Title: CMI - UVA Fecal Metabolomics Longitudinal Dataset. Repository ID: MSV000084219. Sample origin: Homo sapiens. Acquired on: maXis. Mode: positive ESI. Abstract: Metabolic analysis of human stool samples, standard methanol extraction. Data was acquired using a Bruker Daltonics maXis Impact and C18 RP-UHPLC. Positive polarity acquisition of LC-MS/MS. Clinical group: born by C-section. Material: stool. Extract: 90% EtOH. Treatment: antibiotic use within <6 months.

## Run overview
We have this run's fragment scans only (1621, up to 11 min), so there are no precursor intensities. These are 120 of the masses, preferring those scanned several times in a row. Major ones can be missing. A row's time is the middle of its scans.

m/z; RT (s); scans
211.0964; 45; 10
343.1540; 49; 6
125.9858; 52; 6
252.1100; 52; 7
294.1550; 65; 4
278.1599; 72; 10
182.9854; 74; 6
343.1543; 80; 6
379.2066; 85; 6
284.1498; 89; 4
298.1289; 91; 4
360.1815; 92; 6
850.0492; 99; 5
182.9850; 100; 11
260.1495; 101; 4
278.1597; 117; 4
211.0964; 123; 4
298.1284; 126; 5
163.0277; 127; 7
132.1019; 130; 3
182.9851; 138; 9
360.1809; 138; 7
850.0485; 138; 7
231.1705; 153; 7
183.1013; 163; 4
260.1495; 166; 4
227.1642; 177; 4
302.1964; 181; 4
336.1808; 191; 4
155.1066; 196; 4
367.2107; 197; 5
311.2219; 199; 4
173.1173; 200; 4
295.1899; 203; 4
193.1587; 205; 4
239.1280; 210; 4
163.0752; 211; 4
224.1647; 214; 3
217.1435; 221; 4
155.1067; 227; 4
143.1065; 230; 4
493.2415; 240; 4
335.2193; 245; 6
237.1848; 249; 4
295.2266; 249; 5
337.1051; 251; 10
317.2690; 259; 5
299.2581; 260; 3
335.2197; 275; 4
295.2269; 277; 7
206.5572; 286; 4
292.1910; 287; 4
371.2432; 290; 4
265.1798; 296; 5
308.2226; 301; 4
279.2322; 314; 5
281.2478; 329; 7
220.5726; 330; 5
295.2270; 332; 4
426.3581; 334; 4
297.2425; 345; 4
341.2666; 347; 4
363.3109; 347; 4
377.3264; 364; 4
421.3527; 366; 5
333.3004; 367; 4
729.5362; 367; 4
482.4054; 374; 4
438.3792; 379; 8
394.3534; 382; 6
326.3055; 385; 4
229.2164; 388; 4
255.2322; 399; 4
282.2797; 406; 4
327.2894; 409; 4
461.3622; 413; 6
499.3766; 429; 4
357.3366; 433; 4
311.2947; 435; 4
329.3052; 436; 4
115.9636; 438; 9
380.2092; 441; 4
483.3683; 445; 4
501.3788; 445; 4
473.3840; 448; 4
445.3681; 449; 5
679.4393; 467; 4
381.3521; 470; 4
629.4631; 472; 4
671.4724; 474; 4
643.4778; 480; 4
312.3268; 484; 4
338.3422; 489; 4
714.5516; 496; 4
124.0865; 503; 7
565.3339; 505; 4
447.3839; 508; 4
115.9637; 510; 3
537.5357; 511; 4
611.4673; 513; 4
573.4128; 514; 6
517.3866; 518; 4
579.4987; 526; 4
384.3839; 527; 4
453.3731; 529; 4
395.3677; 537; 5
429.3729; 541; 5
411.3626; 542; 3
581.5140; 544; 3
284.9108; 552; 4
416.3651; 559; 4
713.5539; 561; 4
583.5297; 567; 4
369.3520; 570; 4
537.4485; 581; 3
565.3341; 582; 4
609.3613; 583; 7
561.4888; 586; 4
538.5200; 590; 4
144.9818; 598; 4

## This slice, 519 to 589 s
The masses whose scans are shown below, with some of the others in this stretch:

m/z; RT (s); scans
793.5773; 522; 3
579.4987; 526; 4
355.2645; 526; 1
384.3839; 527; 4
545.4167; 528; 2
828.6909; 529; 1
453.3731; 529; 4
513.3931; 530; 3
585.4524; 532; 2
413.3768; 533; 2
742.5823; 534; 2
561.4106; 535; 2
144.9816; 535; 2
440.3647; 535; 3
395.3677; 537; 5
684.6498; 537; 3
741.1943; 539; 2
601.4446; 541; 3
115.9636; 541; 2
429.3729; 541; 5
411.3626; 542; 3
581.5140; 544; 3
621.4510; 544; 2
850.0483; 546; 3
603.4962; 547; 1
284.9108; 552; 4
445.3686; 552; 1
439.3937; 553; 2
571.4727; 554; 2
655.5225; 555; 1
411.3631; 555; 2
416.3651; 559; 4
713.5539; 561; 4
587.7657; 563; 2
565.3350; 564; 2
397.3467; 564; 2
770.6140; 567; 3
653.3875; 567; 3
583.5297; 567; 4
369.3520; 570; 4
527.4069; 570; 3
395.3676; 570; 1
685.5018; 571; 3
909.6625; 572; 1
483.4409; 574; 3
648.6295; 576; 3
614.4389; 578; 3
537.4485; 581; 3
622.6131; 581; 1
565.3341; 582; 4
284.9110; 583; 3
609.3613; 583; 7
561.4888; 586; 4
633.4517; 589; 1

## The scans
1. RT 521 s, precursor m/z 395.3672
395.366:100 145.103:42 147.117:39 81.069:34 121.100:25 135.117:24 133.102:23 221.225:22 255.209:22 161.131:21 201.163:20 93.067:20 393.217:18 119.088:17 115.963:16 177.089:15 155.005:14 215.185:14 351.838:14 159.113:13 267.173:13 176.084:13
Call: Best ion formula, uncertain: C29H47+. A better scan would help confirm this.

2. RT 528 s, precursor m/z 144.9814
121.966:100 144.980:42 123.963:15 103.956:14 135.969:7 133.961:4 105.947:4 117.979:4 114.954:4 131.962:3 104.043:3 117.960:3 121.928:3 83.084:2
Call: Likely inorganic or metal-containing ion.

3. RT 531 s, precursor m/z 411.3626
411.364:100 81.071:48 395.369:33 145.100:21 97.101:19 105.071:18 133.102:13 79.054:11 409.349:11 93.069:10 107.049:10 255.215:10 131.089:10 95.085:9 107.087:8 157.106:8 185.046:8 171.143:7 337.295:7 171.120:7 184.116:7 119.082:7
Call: Best ion formula, uncertain: C29H47O+. A better scan would help confirm this.

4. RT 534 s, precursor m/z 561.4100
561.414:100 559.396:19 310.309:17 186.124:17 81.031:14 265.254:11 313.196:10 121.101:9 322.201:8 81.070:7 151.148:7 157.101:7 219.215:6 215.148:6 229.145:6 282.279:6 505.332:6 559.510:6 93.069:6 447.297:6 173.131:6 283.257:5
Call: By mass alone: 157.101 C12H13+, 151.148 C11H19+, 121.101 C9H13+, 81.070 C6H9+. No formula scored well. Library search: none.

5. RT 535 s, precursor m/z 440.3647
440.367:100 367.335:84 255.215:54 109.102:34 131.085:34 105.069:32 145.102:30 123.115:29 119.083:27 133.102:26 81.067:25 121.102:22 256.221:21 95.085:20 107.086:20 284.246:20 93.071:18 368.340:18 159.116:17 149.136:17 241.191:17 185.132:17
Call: By mass alone: 107.086 C8H11+, 95.085 C7H11+. No formula scored well. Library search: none.

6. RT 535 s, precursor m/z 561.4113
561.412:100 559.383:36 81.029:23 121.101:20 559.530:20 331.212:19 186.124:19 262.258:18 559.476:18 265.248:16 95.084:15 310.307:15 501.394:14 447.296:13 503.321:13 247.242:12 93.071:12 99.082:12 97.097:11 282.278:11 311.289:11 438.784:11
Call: By mass alone: 121.101 C9H13+. No formula scored well. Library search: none.

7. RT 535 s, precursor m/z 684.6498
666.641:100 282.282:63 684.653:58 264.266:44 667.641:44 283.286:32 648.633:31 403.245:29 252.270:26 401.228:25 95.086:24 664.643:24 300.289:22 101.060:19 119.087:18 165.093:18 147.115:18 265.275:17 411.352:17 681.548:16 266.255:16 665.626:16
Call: Ion formula C42H86NO5+; adduct and structure open.

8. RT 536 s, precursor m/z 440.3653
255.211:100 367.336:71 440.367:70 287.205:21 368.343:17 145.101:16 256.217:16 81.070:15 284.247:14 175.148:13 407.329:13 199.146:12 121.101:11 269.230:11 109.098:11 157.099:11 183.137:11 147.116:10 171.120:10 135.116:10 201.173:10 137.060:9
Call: By mass alone: 145.101 C11H13+, 137.060 C8H9O2+, 135.116 C10H15+, 121.101 C9H13+, 81.070 C6H9+. Ranked ion formulas (unconfirmed): C26H51NO2P+, score 0.10. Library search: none.

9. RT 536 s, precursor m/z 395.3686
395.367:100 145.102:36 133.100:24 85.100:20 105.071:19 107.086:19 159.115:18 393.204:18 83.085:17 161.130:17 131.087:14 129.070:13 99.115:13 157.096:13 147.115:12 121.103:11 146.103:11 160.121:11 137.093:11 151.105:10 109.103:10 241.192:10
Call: Best ion formula, uncertain: C29H47+. A better scan would help confirm this.

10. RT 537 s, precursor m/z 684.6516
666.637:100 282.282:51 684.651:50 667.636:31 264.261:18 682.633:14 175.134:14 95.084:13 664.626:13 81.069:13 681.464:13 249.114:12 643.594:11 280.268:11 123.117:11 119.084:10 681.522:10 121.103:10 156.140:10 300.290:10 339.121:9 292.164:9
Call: A weak lead: Cer 42:0;O4, C42H85NO5, [M+H]+.

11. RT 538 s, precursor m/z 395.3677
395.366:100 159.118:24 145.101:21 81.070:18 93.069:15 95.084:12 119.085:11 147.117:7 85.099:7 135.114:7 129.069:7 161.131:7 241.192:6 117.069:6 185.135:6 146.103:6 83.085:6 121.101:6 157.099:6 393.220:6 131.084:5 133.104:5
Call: Best ion formula, uncertain: C29H47+.

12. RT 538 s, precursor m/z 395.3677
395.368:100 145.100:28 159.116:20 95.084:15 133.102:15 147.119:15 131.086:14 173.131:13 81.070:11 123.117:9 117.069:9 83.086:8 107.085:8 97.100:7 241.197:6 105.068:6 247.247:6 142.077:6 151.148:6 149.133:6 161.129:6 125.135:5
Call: By mass alone: 159.116 C12H15+, 151.148 C11H19+, 107.085 C8H11+, 81.070 C6H9+. No formula scored well. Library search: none.

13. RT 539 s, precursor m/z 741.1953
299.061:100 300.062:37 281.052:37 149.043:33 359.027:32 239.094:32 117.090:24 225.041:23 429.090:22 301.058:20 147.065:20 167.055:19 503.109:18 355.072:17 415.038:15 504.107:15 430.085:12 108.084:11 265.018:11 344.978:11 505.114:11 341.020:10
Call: By mass alone: 117.090 C6H13O2+. No formula scored well. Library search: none.

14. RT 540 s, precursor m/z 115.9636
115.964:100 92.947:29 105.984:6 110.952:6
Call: Likely inorganic or metal-containing ion. A better scan would help confirm this.

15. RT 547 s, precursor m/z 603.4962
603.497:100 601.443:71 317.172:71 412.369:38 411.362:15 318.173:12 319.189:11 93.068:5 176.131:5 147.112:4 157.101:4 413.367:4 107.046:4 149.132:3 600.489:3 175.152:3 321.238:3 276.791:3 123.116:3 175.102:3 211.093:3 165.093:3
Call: Best ion formula, uncertain: C36H68NaO5+. This ion alone may not settle the call.

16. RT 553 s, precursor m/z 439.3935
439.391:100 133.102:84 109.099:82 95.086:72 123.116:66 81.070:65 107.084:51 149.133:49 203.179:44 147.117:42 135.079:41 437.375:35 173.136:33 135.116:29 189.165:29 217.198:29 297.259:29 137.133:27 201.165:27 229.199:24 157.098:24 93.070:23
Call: Ion formula C31H51O+; adduct and structure open.

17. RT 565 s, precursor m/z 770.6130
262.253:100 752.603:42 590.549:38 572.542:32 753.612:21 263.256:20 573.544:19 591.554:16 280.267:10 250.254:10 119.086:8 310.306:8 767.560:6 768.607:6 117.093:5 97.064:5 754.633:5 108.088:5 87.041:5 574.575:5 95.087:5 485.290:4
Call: C44H84NO9+; most likely C44H83NO9 as [M+H]+. No structure assigned. Class: Sphingolipids.
Annotated peaks: 753.612 C44H83NO8+•; 752.603 C44H82NO8+ (H2O lost); 590.549 C38H72NO3+ (C6H12O6 lost); 573.544 C35H73O5+ (C9H11NO4 lost); 262.253 C18H32N+; 119.086 C9H11+

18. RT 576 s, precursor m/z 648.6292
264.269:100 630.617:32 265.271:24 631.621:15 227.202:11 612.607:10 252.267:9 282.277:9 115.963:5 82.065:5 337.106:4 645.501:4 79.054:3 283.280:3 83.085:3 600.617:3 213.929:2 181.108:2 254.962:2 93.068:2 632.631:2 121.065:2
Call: [M+H]+ of Cer 18:1;O2/24:1, C42H81NO3 (rule-based lipid annotation).
Annotated peaks: 630.617 C42H80NO2+ (H2O lost); 612.607 C42H78NO+ (2 H2O lost); 264.269 C18H34N+; 82.065 C5H8N+

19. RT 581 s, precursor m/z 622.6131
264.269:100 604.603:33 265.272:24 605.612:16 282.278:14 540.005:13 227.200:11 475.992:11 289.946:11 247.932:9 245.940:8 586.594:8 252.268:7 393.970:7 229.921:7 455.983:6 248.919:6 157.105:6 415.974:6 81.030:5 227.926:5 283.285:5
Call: Cer 18:1;O2/22:0, C40H79NO3, [M+H]+; ceramide by its class-specific fragments.
Annotated peaks: 604.603 C40H78NO2+ (H2O lost); 282.278 C18H36NO+; 264.269 C18H34N+; 252.268 C17H34N+; 227.200 C14H27O2+

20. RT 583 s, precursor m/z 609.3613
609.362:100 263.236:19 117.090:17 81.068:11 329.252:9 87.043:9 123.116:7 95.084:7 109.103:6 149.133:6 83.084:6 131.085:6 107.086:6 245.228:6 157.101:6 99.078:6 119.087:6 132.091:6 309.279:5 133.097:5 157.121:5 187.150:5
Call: By mass alone: 157.101 C12H13+, 149.133 C11H17+, 133.097 C5H13N2O2+, 131.085 C10H11+, 117.090 C6H13O2+. No formula scored well. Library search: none.

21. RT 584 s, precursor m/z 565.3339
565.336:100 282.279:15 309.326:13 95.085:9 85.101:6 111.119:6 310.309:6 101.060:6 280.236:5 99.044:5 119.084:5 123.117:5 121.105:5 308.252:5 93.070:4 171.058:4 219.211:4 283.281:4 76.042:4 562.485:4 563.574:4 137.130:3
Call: By mass alone: 101.060 C5H9O2+, 99.044 C5H7O2+, 95.085 C7H11+, 93.070 C7H9+, 85.101 C6H13+. No formula scored well. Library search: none.

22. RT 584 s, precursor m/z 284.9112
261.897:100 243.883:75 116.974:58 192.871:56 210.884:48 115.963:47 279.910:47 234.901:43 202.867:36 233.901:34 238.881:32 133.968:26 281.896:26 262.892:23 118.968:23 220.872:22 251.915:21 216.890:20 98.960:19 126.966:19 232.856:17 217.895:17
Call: Likely inorganic or metal-containing ion.

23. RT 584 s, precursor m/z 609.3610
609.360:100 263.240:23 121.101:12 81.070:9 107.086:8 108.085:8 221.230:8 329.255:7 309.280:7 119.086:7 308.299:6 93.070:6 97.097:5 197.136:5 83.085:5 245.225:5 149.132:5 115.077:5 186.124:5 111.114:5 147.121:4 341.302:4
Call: By mass alone: 149.132 C11H17+, 121.101 C9H13+, 93.070 C7H9+, 83.085 C6H11+, 81.070 C6H9+. No formula scored well. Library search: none.

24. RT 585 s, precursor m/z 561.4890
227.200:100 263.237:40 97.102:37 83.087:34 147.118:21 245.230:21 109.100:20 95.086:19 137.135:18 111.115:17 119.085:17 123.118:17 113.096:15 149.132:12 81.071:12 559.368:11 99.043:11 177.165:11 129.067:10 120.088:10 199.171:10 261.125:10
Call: Best ion formula, uncertain: C36H65O4+.
Annotated peaks: 263.237 C18H31O+; 227.200 C14H27O2+; 149.132 C11H17+; 119.085 C9H11+; 113.096 C7H13O+; 109.100 C8H13+; 97.102 C7H13+; 95.086 C7H11+

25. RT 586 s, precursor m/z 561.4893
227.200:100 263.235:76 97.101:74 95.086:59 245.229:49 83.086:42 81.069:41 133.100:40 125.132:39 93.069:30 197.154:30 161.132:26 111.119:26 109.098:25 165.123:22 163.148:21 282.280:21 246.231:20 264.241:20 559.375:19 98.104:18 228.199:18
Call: Best ion formula, uncertain: C36H65O4+.

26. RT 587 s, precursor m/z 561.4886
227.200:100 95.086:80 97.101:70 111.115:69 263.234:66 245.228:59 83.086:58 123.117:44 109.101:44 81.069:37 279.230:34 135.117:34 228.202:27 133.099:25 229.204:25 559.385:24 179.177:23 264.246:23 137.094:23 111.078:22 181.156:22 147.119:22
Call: Ion formula C36H65O4+; adduct and structure open.

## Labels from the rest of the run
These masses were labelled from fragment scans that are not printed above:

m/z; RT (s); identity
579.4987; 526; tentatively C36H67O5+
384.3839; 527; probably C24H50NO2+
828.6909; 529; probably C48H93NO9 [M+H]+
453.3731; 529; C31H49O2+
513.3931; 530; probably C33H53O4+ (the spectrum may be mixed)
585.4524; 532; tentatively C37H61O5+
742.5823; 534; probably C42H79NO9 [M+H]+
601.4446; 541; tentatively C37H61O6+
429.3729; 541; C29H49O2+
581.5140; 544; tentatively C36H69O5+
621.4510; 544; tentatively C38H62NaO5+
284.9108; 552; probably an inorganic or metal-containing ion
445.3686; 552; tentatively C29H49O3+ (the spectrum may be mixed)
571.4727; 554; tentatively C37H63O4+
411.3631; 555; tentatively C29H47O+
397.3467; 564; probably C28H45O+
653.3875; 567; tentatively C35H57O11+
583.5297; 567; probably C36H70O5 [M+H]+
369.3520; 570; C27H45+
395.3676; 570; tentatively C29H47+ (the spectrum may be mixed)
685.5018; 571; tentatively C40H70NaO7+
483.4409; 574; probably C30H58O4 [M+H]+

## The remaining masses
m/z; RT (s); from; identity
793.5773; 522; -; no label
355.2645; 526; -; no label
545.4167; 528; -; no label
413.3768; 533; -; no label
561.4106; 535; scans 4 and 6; no label
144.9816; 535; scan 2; probably an inorganic or metal-containing ion
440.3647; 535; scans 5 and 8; no label
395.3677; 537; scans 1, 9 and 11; tentatively C29H47+
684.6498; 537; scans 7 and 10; tentatively Cer 42:0;O4, C42H85NO5 [M+H]+
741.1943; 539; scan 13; no label
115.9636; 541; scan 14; probably an inorganic or metal-containing ion
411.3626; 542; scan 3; tentatively C29H47O+
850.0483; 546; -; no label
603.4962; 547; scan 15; tentatively C36H68NaO5+
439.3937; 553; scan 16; probably C31H51O+
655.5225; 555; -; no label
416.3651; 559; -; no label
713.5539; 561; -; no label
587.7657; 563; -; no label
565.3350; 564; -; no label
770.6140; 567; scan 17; probably C44H83NO9 [M+H]+
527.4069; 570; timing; probably [M+2Na-H]+ of the molecule that gives 483.4409 (C30H58O4)
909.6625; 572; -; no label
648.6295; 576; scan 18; Cer 18:1;O2/24:1, C42H81NO3 [M+H]+
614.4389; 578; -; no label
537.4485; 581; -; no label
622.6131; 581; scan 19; Cer 18:1;O2/22:0, C40H79NO3 [M+H]+
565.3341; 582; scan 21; no label
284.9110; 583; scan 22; probably an inorganic or metal-containing ion
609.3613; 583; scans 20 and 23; no label
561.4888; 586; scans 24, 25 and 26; tentatively C36H65O4+
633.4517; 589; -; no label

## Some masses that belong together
- At 574 s, 2 masses probably come from one molecule, C30H58O4: 483.4409 [M+H]+ and 527.4069 [M+2Na-H]+.